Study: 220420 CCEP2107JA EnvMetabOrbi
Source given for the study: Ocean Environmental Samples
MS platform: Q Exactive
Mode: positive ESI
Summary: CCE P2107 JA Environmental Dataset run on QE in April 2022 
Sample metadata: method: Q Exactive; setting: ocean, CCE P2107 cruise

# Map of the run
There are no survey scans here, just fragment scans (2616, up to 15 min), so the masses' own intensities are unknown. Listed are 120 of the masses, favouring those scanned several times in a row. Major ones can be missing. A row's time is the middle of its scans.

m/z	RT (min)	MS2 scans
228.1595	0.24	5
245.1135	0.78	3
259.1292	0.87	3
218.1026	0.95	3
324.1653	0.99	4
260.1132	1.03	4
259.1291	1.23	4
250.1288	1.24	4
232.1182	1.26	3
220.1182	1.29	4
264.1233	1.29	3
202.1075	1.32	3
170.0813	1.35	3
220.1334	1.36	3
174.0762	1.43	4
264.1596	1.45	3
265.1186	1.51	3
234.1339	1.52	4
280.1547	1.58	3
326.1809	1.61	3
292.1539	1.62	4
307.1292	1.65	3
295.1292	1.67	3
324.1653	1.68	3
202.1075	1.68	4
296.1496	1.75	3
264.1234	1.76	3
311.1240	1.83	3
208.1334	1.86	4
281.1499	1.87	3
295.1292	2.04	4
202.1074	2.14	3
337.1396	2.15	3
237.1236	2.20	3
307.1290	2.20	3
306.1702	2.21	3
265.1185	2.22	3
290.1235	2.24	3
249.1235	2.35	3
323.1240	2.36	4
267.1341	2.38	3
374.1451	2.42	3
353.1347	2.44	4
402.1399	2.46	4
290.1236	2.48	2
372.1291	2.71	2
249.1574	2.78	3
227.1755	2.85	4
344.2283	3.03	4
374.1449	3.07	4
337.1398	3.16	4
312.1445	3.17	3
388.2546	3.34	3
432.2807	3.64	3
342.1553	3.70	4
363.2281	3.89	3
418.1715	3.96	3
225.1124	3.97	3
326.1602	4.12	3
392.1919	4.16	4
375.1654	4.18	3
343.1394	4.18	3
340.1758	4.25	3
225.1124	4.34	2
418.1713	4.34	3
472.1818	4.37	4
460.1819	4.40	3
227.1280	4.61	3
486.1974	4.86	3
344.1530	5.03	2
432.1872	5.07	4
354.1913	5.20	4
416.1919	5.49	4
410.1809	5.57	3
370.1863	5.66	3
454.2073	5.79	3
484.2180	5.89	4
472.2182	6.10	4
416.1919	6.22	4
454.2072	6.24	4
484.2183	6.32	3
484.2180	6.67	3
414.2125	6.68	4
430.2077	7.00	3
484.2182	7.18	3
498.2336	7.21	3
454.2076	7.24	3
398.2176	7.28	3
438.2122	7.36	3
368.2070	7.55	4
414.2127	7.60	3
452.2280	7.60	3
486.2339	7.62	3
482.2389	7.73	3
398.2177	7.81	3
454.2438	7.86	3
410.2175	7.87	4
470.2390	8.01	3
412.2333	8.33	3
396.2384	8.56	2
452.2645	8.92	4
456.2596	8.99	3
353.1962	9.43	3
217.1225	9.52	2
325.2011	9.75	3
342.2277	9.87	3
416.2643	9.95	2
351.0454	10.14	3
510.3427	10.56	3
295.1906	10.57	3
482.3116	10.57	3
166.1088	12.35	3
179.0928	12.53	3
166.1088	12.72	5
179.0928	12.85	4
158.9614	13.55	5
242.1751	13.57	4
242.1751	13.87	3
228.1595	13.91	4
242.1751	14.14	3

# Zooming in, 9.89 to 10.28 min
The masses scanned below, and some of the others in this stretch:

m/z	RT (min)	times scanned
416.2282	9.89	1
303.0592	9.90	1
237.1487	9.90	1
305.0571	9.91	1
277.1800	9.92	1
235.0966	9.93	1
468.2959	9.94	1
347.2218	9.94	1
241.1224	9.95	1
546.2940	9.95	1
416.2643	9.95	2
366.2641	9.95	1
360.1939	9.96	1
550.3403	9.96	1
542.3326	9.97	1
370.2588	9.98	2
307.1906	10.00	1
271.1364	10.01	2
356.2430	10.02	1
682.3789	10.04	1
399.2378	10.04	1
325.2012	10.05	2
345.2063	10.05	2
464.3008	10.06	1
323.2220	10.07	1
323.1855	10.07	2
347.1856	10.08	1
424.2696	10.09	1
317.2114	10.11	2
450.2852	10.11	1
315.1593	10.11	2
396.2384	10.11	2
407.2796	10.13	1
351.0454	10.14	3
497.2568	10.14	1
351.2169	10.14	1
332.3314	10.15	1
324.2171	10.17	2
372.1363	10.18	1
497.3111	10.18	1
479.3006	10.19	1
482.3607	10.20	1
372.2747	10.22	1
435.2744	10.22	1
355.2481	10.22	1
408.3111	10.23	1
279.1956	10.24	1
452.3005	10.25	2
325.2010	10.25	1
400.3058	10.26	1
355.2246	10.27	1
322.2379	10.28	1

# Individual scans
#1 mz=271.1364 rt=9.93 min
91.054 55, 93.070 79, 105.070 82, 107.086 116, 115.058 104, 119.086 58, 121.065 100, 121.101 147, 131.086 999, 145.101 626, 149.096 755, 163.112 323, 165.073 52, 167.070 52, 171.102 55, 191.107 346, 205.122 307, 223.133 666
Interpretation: Best ion formula, uncertain: C14H23O3S+. (p = 0.75).
Peak assignments: 91.054 C7H7+ (C7H16O3S lost) | 93.070 C7H9+ (C7H14O3S lost) | 105.070 C8H9+ (C6H14O3S lost) | 107.086 C8H11+ (C6H12O3S lost) | 115.058 C6H11S+ (C8H12O3 lost) | 119.086 C9H11+ (C5H12O3S lost) | 121.065 C8H9O+ (C6H14O2S lost) | 121.101 C9H13+ (C5H10O3S lost) | 131.086 C10H11+ | 145.101 C11H13+ | 149.096 C10H13O+ (C4H10O2S lost) | 163.112 C11H15O+ (C3H8O2S lost) | 165.073 C10H13S+ (C4H10O3 lost) | 167.070 C9H11O3+ (C5H12S lost) | 171.102 C9H15O3+ (C5H8S lost) | 191.107 C12H15O2+ | 205.122 C13H17O2+ | 223.133 C13H19O3+ (CH4S lost)

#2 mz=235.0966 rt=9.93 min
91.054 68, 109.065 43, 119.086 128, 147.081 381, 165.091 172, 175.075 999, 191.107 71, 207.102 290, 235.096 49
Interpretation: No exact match. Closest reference: 5-Methylmellein, Cc1ccc(O)c2c1CC(C)OC2=O ([M+H]+ 193.0859), shifted by +42.0106 (+C2H2O). Likely C13H14O4, observed as [M+H]+. Suggests an acetyl group added. The formula is firmer than the structure.
Peak assignments: 91.054 C7H7+ (C6H8O4 lost) | 119.086 C9H11+ (C4H4O4 lost) | 147.081 C10H11O+ (C3H4O3 lost) | 165.091 C10H13O2+ (C3H2O2 lost) | 175.075 C11H11O2+ (C2H4O2 lost) | 207.102 C12H15O3+ (CO lost) | 235.096 C13H15O4+ precursor

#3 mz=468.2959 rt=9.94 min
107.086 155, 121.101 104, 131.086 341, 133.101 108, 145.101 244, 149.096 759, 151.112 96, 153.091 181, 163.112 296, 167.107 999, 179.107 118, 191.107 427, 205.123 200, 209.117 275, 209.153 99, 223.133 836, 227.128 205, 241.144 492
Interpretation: Ion C25H42NO7+, likely [M+NH4]+ of C25H38O7; structure open. (p = 0.97).
Peak assignments: 107.086 C8H11+ | 121.101 C9H13+ | 131.086 C10H11+ | 145.101 C11H13+ | 149.096 C10H13O+ | 151.112 C10H15O+ | 153.091 C9H13O2+ | 163.112 C11H15O+ | 167.107 C10H15O2+ | 179.107 C11H15O2+ | 191.107 C12H15O2+ | 205.123 C13H17O2+ | 209.117 C12H17O3+ | 209.153 C13H21O2+ | 223.133 C13H19O3+ | 227.128 C12H19O4+ | 241.144 C13H21O4+

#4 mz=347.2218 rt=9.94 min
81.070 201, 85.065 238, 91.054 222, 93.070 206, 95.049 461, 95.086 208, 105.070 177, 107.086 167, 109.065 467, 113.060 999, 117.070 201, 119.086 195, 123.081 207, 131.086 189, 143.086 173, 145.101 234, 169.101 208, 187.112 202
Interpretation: Ion C21H31O4+, likely [M+H]+ of C21H30O4; structure open. (p = 0.87).
Peak assignments: 81.070 C6H9+ | 85.065 C5H9O+ | 91.054 C7H7+ | 93.070 C7H9+ | 95.049 C6H7O+ | 95.086 C7H11+ | 105.070 C8H9+ | 107.086 C8H11+ | 109.065 C7H9O+ | 113.060 C6H9O2+ | 117.070 C9H9+ | 119.086 C9H11+ | 123.081 C8H11O+ | 131.086 C10H11+ | 143.086 C11H11+ | 145.101 C11H13+ | 169.101 C13H13+ (C8H18O4 lost) | 187.112 C13H15O+ (C8H16O3 lost)

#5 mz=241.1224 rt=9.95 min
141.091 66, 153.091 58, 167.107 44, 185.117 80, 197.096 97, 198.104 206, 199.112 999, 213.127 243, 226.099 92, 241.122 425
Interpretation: Composition C16H17O2+; not identified further. (p = 1.00).
Peak assignments: 141.091 C8H13O2+ (C8H4 lost) | 153.091 C9H13O2+ (C7H4 lost) | 197.096 C14H13O+ (C2H4O lost) | 198.104 C14H14O+• | 199.112 C14H15O+ (C2H2O lost) | 213.127 C15H17O+ (CO lost) | 241.122 C16H17O2+ precursor

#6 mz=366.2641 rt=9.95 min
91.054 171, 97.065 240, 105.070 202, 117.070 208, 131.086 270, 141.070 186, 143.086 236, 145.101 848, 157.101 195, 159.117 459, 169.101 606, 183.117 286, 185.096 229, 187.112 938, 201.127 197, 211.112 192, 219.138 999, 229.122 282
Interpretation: Composition C21H36NO4+; not identified further. (p = 0.98).
Peak assignments: 91.054 C7H7+ | 97.065 C6H9O+ | 105.070 C8H9+ | 117.070 C9H9+ | 131.086 C10H11+ | 141.070 C11H9+ | 143.086 C11H11+ | 145.101 C11H13+ | 157.101 C12H13+ | 159.117 C12H15+ | 169.101 C13H13+ | 183.117 C14H15+ | 185.096 C13H13O+ | 187.112 C13H15O+ | 201.127 C14H17O+ | 219.138 C14H19O2+ (C7H17NO2 lost)

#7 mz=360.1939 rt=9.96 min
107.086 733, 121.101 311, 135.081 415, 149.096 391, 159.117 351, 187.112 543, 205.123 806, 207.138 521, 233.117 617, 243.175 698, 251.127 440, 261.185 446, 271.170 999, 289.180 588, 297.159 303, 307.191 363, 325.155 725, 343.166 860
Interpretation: Composition C18H31ClNO4+; not identified further. (p = 0.91).
Peak assignments: 107.086 C8H11+ | 121.101 C9H13+ | 135.081 C9H11O+ | 149.096 C10H13O+ | 159.117 C12H15+ | 187.112 C13H15O+ | 207.138 C13H19O2+ (C5H12ClNO2 lost) | 243.175 C17H23O+ | 261.185 C17H25O2+

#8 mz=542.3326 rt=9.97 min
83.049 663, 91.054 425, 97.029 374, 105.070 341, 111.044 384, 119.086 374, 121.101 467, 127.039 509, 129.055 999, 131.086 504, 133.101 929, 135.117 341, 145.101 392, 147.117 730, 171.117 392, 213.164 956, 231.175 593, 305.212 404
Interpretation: Ion C28H48NO9+, likely [M+NH4]+ of C28H44O9; structure open. (p = 0.90).
Peak assignments: 83.049 C5H7O+ | 91.054 C7H7+ | 97.029 C5H5O2+ | 105.070 C8H9+ | 111.044 C6H7O2+ | 119.086 C9H11+ | 121.101 C9H13+ | 127.039 C6H7O3+ | 129.055 C6H9O3+ | 131.086 C10H11+ | 135.117 C10H15+ | 145.101 C11H13+ | 147.117 C11H15+ | 171.117 C13H15+ | 213.164 C16H21+ | 231.175 C16H23O+ | 305.212 C19H29O3+

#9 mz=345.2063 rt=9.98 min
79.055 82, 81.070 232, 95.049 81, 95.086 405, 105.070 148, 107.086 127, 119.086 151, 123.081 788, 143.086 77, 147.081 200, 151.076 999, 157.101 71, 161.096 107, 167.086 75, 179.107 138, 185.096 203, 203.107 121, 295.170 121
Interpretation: Composition C21H29O4+; not identified further. (p = 1.00).
Peak assignments: 79.055 C6H7+ | 81.070 C6H9+ | 95.049 C6H7O+ | 95.086 C7H11+ | 105.070 C8H9+ | 107.086 C8H11+ | 119.086 C9H11+ | 123.081 C8H11O+ | 143.086 C11H11+ | 147.081 C10H11O+ (C11H18O3 lost) | 151.076 C9H11O2+ (C12H18O2 lost) | 157.101 C12H13+ (C9H16O4 lost) | 161.096 C11H13O+ (C10H16O3 lost) | 167.086 C13H11+ (C8H18O4 lost) | 179.107 C11H15O2+ (C10H14O2 lost) | 185.096 C13H13O+ (C8H16O3 lost) | 203.107 C13H15O2+ (C8H14O2 lost) | 295.170 C20H23O2+

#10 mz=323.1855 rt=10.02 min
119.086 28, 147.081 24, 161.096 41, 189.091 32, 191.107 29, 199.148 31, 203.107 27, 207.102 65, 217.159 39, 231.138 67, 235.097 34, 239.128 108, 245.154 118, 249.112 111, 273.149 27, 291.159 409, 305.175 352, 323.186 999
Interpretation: Ion C18H27O5+, likely [M+H]+ of C18H26O5; structure open. (p = 0.97).
Peak assignments: 119.086 C9H11+ | 147.081 C10H11O+ (C8H16O4 lost) | 161.096 C11H13O+ (C7H14O4 lost) | 189.091 C12H13O2+ (C6H14O3 lost) | 191.107 C12H15O2+ (C6H12O3 lost) | 199.148 C15H19+ (C3H8O5 lost) | 203.107 C13H15O2+ (C5H12O3 lost) | 207.102 C12H15O3+ (C6H12O2 lost) | 217.159 C15H21O+ (C3H6O4 lost) | 231.138 C15H19O2+ (C3H8O3 lost) | 235.097 C13H15O4+ (C5H12O lost) | 239.128 C13H19O4+ (C5H8O lost) | 245.154 C16H21O2+ (C2H6O3 lost) | 249.112 C14H17O4+ (C4H10O lost) | 273.149 C17H21O3+ | 291.159 C17H23O4+ (CH4O lost) | 305.175 C18H25O4+ (H2O lost) | 323.186 C18H27O5+ precursor

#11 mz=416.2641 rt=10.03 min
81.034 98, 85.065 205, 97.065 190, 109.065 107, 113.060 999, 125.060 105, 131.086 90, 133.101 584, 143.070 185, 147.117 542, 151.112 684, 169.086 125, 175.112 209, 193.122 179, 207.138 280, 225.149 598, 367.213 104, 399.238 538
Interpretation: Ion C21H38NO7+, likely [M+NH4]+ of C21H34O7; structure open. (p = 1.00).
Peak assignments: 81.034 C5H5O+ | 85.065 C5H9O+ | 97.065 C6H9O+ | 109.065 C7H9O+ | 113.060 C6H9O2+ | 125.060 C7H9O2+ | 131.086 C10H11+ | 143.070 C7H11O3+ | 147.117 C11H15+ | 151.112 C10H15O+ | 169.086 C9H13O3+ | 175.112 C12H15O+ | 193.122 C12H17O2+ | 207.138 C13H19O2+ | 225.149 C13H21O3+ (C8H17NO4 lost) | 367.213 C20H31O6+ | 399.238 C21H35O7+ (NH3 lost)

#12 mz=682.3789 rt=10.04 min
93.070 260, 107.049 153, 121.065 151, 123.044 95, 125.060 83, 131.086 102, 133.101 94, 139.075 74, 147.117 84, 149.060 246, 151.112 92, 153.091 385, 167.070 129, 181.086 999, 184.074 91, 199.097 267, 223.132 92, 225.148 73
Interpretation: Best ion formula, uncertain: C35H56NO12+. (p = 0.72).
Peak assignments: 93.070 C7H9+ | 107.049 C7H7O+ | 121.065 C8H9O+ | 123.044 C7H7O2+ | 125.060 C7H9O2+ | 131.086 C10H11+ | 139.075 C8H11O2+ | 147.117 C11H15+ | 149.060 C9H9O2+ | 151.112 C10H15O+ | 153.091 C9H13O2+ | 167.070 C9H11O3+ | 181.086 C10H13O3+ | 199.097 C10H15O4+ | 223.132 C13H19O3+

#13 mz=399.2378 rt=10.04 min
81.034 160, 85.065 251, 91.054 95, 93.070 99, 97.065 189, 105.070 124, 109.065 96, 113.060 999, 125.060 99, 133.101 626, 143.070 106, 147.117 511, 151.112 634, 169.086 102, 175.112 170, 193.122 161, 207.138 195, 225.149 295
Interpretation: Composition C21H35O7+; not identified further. (p = 0.99).
Peak assignments: 81.034 C5H5O+ | 85.065 C5H9O+ | 91.054 C7H7+ | 93.070 C7H9+ | 97.065 C6H9O+ | 105.070 C8H9+ | 109.065 C7H9O+ | 113.060 C6H9O2+ | 125.060 C7H9O2+ | 143.070 C7H11O3+ | 147.117 C11H15+ | 151.112 C10H15O+ | 169.086 C9H13O3+ | 175.112 C12H15O+ | 193.122 C12H17O2+ | 207.138 C13H19O2+ (C8H16O5 lost) | 225.149 C13H21O3+ (C8H14O4 lost)

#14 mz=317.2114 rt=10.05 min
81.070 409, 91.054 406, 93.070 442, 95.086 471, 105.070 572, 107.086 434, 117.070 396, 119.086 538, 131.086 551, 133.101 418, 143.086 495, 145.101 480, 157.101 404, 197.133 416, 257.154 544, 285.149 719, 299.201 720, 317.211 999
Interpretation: Composition C20H29O3+; not identified further. (p = 1.00).
Peak assignments: 81.070 C6H9+ | 91.054 C7H7+ | 93.070 C7H9+ | 95.086 C7H11+ | 105.070 C8H9+ | 107.086 C8H11+ | 117.070 C9H9+ | 119.086 C9H11+ (C11H18O3 lost) | 131.086 C10H11+ (C10H18O3 lost) | 143.086 C11H11+ (C9H18O3 lost) | 145.101 C11H13+ (C9H16O3 lost) | 157.101 C12H13+ (C8H16O3 lost) | 197.133 C15H17+ (C5H12O3 lost) | 257.154 C17H21O2+ (C3H8O lost) | 299.201 C20H27O2+ (H2O lost) | 317.211 C20H29O3+ precursor

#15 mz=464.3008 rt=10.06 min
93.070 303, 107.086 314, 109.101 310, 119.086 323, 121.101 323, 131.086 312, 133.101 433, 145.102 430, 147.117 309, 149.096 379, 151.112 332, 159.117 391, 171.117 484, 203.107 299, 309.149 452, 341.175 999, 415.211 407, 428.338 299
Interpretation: Best ion formula, uncertain: C26H42NO6+. (p = 0.79).
Peak assignments: 93.070 C7H9+ | 107.086 C8H11+ | 109.101 C8H13+ | 119.086 C9H11+ | 121.101 C9H13+ | 131.086 C10H11+ | 145.102 C11H13+ | 147.117 C11H15+ | 149.096 C10H13O+ | 151.112 C10H15O+ | 159.117 C12H15+ | 171.117 C13H15+ | 203.107 C13H15O2+

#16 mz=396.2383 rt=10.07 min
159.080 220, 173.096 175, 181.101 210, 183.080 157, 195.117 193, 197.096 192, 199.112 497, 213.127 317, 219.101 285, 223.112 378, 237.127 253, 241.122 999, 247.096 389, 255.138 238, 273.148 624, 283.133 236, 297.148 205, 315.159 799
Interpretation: Ion C21H34NO6+, likely [M+NH4]+ of C21H30O6; structure open. (p = 0.97).
Peak assignments: 159.080 C11H11O+ | 173.096 C12H13O+ | 181.101 C14H13+ | 183.080 C13H11O+ | 195.117 C15H15+ | 197.096 C14H13O+ | 199.112 C14H15O+ | 213.127 C15H17O+ | 219.101 C13H15O3+ (C8H19NO3 lost) | 283.133 C18H19O3+ | 297.148 C19H21O3+ | 315.159 C19H23O4+

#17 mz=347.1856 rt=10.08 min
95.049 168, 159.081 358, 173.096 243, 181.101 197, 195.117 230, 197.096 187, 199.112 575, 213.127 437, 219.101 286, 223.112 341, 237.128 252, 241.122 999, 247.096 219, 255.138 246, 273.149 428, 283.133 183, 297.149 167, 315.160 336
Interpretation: Composition C20H27O5+; not identified further. (p = 1.00).
Peak assignments: 95.049 C6H7O+ | 159.081 C11H11O+ (C9H16O4 lost) | 173.096 C12H13O+ (C8H14O4 lost) | 181.101 C14H13+ (C6H14O5 lost) | 195.117 C15H15+ (C5H12O5 lost) | 197.096 C14H13O+ (C6H14O4 lost) | 199.112 C14H15O+ (C6H12O4 lost) | 213.127 C15H17O+ (C5H10O4 lost) | 219.101 C13H15O3+ (C7H12O2 lost) | 237.128 C17H17O+ | 241.122 C16H17O2+ (C4H10O3 lost) | 247.096 C14H15O4+ (C6H12O lost) | 255.138 C17H19O2+ (C3H8O3 lost) | 273.149 C17H21O3+ (C3H6O2 lost) | 283.133 C18H19O3+ | 297.149 C19H21O3+ | 315.160 C19H23O4+ (CH4O lost)

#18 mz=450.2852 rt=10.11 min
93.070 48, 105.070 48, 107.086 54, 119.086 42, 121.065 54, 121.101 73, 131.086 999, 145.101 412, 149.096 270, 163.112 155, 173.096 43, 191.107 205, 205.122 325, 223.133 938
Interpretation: Composition C25H40NO6+; not identified further. (p = 1.00).
Peak assignments: 93.070 C7H9+ | 105.070 C8H9+ | 107.086 C8H11+ | 119.086 C9H11+ | 121.065 C8H9O+ | 121.101 C9H13+ | 131.086 C10H11+ | 145.101 C11H13+ | 149.096 C10H13O+ | 163.112 C11H15O+ | 173.096 C12H13O+ | 191.107 C12H15O2+ | 205.122 C13H17O2+ | 223.133 C13H19O3+

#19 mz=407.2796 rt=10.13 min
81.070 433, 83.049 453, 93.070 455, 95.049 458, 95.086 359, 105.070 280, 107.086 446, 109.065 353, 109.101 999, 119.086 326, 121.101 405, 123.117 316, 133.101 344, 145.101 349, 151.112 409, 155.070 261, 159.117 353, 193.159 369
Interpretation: Composition C24H39O5+; not identified further. (p = 1.00).
Peak assignments: 81.070 C6H9+ | 83.049 C5H7O+ | 93.070 C7H9+ | 95.049 C6H7O+ | 95.086 C7H11+ | 105.070 C8H9+ | 107.086 C8H11+ | 109.065 C7H9O+ | 109.101 C8H13+ | 119.086 C9H11+ | 121.101 C9H13+ | 123.117 C9H15+ | 145.101 C11H13+ | 151.112 C10H15O+ | 155.070 C8H11O3+ | 159.117 C12H15+ | 193.159 C13H21O+

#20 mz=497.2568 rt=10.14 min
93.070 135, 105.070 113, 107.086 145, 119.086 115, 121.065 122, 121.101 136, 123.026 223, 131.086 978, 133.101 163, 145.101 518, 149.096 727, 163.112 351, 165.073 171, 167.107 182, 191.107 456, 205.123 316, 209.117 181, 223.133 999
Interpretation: Formula candidates: C26H41O7S+, score 0.83. Under C26H41O7S+: assigned product ions: 223.133 C13H19O3+, 209.117 C12H17O3+, 205.123 C13H17O2+, 191.107 C12H15O2+, 167.107 C10H15O2+, 165.073 C10H13S+, 163.112 C11H15O+, 149.096 C10H13O+, 145.101 C11H13+, 131.086 C10H11+, 123.026 C7H7S+, 121.101 C9H13+, 121.065 C8H9O+, 119.086 C9H11+, 107.086 C8H11+, 105.070 C8H9+, 93.070 C7H9+.

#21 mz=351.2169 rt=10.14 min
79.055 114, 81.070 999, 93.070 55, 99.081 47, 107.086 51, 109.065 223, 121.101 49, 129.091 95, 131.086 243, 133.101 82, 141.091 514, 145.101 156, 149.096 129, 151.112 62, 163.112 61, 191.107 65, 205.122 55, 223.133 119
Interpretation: Composition C20H31O5+; not identified further. (p = 0.99).
Peak assignments: 79.055 C6H7+ | 81.070 C6H9+ | 93.070 C7H9+ | 99.081 C6H11O+ | 107.086 C8H11+ | 109.065 C7H9O+ | 121.101 C9H13+ | 129.091 C7H13O2+ | 131.086 C10H11+ | 141.091 C8H13O2+ | 145.101 C11H13+ | 149.096 C10H13O+ | 151.112 C10H15O+ | 163.112 C11H15O+ (C9H16O4 lost) | 191.107 C12H15O2+ (C8H16O3 lost) | 205.122 C13H17O2+ (C7H14O3 lost) | 223.133 C13H19O3+ (C7H12O2 lost)

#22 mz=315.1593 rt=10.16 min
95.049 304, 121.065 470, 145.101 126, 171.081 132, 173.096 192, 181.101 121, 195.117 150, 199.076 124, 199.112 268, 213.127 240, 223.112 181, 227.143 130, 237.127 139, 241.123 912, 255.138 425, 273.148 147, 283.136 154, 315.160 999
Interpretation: Composition C19H23O4+; not identified further. (p = 1.00).
Peak assignments: 95.049 C6H7O+ | 121.065 C8H9O+ (C11H14O3 lost) | 145.101 C11H13+ (C8H10O4 lost) | 171.081 C12H11O+ (C7H12O3 lost) | 173.096 C12H13O+ (C7H10O3 lost) | 181.101 C14H13+ (C5H10O4 lost) | 195.117 C15H15+ (C4H8O4 lost) | 199.076 C13H11O2+ (C6H12O2 lost) | 199.112 C14H15O+ (C5H8O3 lost) | 213.127 C15H17O+ (C4H6O3 lost) | 223.112 C16H15O+ (C3H8O3 lost) | 227.143 C16H19O+ (C3H4O3 lost) | 237.127 C17H17O+ (C2H6O3 lost) | 241.123 C16H17O2+ (C3H6O2 lost) | 255.138 C17H19O2+ (C2H4O2 lost) | 273.148 C17H21O3+ (C2H2O lost) | 315.160 C19H23O4+ precursor

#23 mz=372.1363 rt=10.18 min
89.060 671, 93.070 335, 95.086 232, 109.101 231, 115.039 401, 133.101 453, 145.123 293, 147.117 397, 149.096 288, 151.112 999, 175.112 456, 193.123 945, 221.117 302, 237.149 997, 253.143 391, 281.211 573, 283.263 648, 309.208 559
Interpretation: Small ions: 151.112 C10H15O+, 149.096 C10H13O+, 147.117 C11H15+, 145.123 C8H17O2+, 115.039 C5H7O3+, 109.101 C8H13+, 95.086 C7H11+, 93.070 C7H9+, 89.060 C4H9O2+. Commonly read as 89.060 (polyethylene glycol unit), though other structures fit.

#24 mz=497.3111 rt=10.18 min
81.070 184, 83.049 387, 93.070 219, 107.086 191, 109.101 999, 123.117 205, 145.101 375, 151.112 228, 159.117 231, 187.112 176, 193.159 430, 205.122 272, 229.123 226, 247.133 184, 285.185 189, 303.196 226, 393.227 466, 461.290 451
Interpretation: Composition C27H45O8+; not identified further. (p = 0.98).
Peak assignments: 81.070 C6H9+ | 83.049 C5H7O+ | 93.070 C7H9+ | 107.086 C8H11+ | 109.101 C8H13+ | 123.117 C9H15+ | 145.101 C11H13+ | 151.112 C10H15O+ | 159.117 C12H15+ | 187.112 C13H15O+ | 193.159 C13H21O+ | 205.122 C13H17O2+ | 229.123 C15H17O2+ | 247.133 C15H19O3+ | 303.196 C19H27O3+ (C8H18O5 lost) | 393.227 C22H33O6+ (C5H12O2 lost) | 461.290 C27H41O6+ (2 H2O lost)

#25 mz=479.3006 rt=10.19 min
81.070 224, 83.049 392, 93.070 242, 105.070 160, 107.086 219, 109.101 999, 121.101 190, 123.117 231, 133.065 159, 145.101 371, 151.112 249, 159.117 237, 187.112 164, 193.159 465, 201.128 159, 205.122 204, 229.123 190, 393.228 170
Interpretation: Composition C27H43O7+; not identified further. (p = 1.00).
Peak assignments: 81.070 C6H9+ | 83.049 C5H7O+ | 93.070 C7H9+ | 105.070 C8H9+ | 107.086 C8H11+ | 109.101 C8H13+ | 121.101 C9H13+ | 123.117 C9H15+ | 133.065 C9H9O+ | 145.101 C11H13+ | 151.112 C10H15O+ | 159.117 C12H15+ | 187.112 C13H15O+ | 193.159 C13H21O+ | 201.128 C14H17O+ | 205.122 C13H17O2+ | 229.123 C15H17O2+ | 393.228 C22H33O6+ (C5H10O lost)

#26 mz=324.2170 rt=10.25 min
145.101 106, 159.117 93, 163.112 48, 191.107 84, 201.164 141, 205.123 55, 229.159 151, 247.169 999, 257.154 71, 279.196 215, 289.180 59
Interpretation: Composition C18H30NO4+; not identified further. (p = 1.00).
Peak assignments: 145.101 C11H13+ (C7H17NO4 lost) | 159.117 C12H15+ (C6H15NO4 lost) | 163.112 C11H15O+ (C7H15NO3 lost) | 191.107 C12H15O2+ (C6H15NO2 lost) | 201.164 C15H21+ (C3H9NO4 lost) | 205.123 C13H17O2+ (C5H13NO2 lost) | 229.159 C16H21O+ | 247.169 C16H23O2+ (C2H7NO2 lost) | 257.154 C17H21O2+ | 279.196 C17H27O3+ (CH3NO lost) | 289.180 C18H25O3+ (H2O + NH3 lost)

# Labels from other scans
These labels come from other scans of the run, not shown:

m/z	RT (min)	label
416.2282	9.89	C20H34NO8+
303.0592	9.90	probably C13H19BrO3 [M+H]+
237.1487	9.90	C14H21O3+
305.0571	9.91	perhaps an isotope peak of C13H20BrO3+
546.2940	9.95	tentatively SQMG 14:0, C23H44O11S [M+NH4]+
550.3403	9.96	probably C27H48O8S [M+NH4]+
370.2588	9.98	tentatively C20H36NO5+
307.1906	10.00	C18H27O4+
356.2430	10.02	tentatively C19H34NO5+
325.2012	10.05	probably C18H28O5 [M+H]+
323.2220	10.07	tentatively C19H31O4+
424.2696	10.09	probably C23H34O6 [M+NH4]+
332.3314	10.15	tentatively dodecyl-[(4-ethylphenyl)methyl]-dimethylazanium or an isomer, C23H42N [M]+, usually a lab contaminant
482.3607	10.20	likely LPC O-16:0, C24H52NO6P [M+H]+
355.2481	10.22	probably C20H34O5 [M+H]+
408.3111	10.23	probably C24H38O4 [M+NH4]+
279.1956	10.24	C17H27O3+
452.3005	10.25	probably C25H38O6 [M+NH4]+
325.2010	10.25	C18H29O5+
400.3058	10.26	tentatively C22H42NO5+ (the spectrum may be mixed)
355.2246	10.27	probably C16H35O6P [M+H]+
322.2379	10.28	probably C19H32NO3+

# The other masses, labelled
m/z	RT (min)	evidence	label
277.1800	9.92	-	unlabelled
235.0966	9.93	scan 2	probably C13H14O4 [M+H]+
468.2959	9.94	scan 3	probably C25H38O7 [M+NH4]+
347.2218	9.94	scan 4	probably C21H30O4 [M+H]+
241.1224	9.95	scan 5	C16H17O2+
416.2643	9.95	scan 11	probably C21H34O7 [M+NH4]+
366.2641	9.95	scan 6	C21H36NO4+
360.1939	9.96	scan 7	C18H31ClNO4+
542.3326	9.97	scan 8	probably C28H44O9 [M+NH4]+
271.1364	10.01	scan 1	tentatively C14H23O3S+
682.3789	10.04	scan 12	tentatively C35H56NO12+
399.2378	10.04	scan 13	C21H35O7+
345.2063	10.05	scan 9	C21H29O4+
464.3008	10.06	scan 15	tentatively C26H42NO6+
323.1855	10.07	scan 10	probably C18H26O5 [M+H]+
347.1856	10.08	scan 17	C20H27O5+
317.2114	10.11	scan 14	C20H29O3+
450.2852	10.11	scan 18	C25H40NO6+
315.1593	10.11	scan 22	C19H23O4+
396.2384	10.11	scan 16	probably C21H30O6 [M+NH4]+
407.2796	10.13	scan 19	C24H39O5+
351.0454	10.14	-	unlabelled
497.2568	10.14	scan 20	unlabelled
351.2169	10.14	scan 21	C20H31O5+
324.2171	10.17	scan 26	C18H30NO4+
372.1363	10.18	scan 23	unlabelled
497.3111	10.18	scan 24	C27H45O8+
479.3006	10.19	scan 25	C27H43O7+
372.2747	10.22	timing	probably [M+NH4]+ of the molecule that gives 355.2481 (C20H34O5)
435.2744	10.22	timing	probably [M+H]+ of the molecule that gives 452.3005 (C25H38O6)

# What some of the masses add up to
- At 10.22 min, 2 masses probably come from one molecule, C20H34O5: 355.2481 [M+H]+ and 372.2747 [M+NH4]+.
- At 10.25 min, 2 masses probably come from one molecule, C25H38O6: 452.3005 [M+NH4]+ and 435.2744 [M+H]+.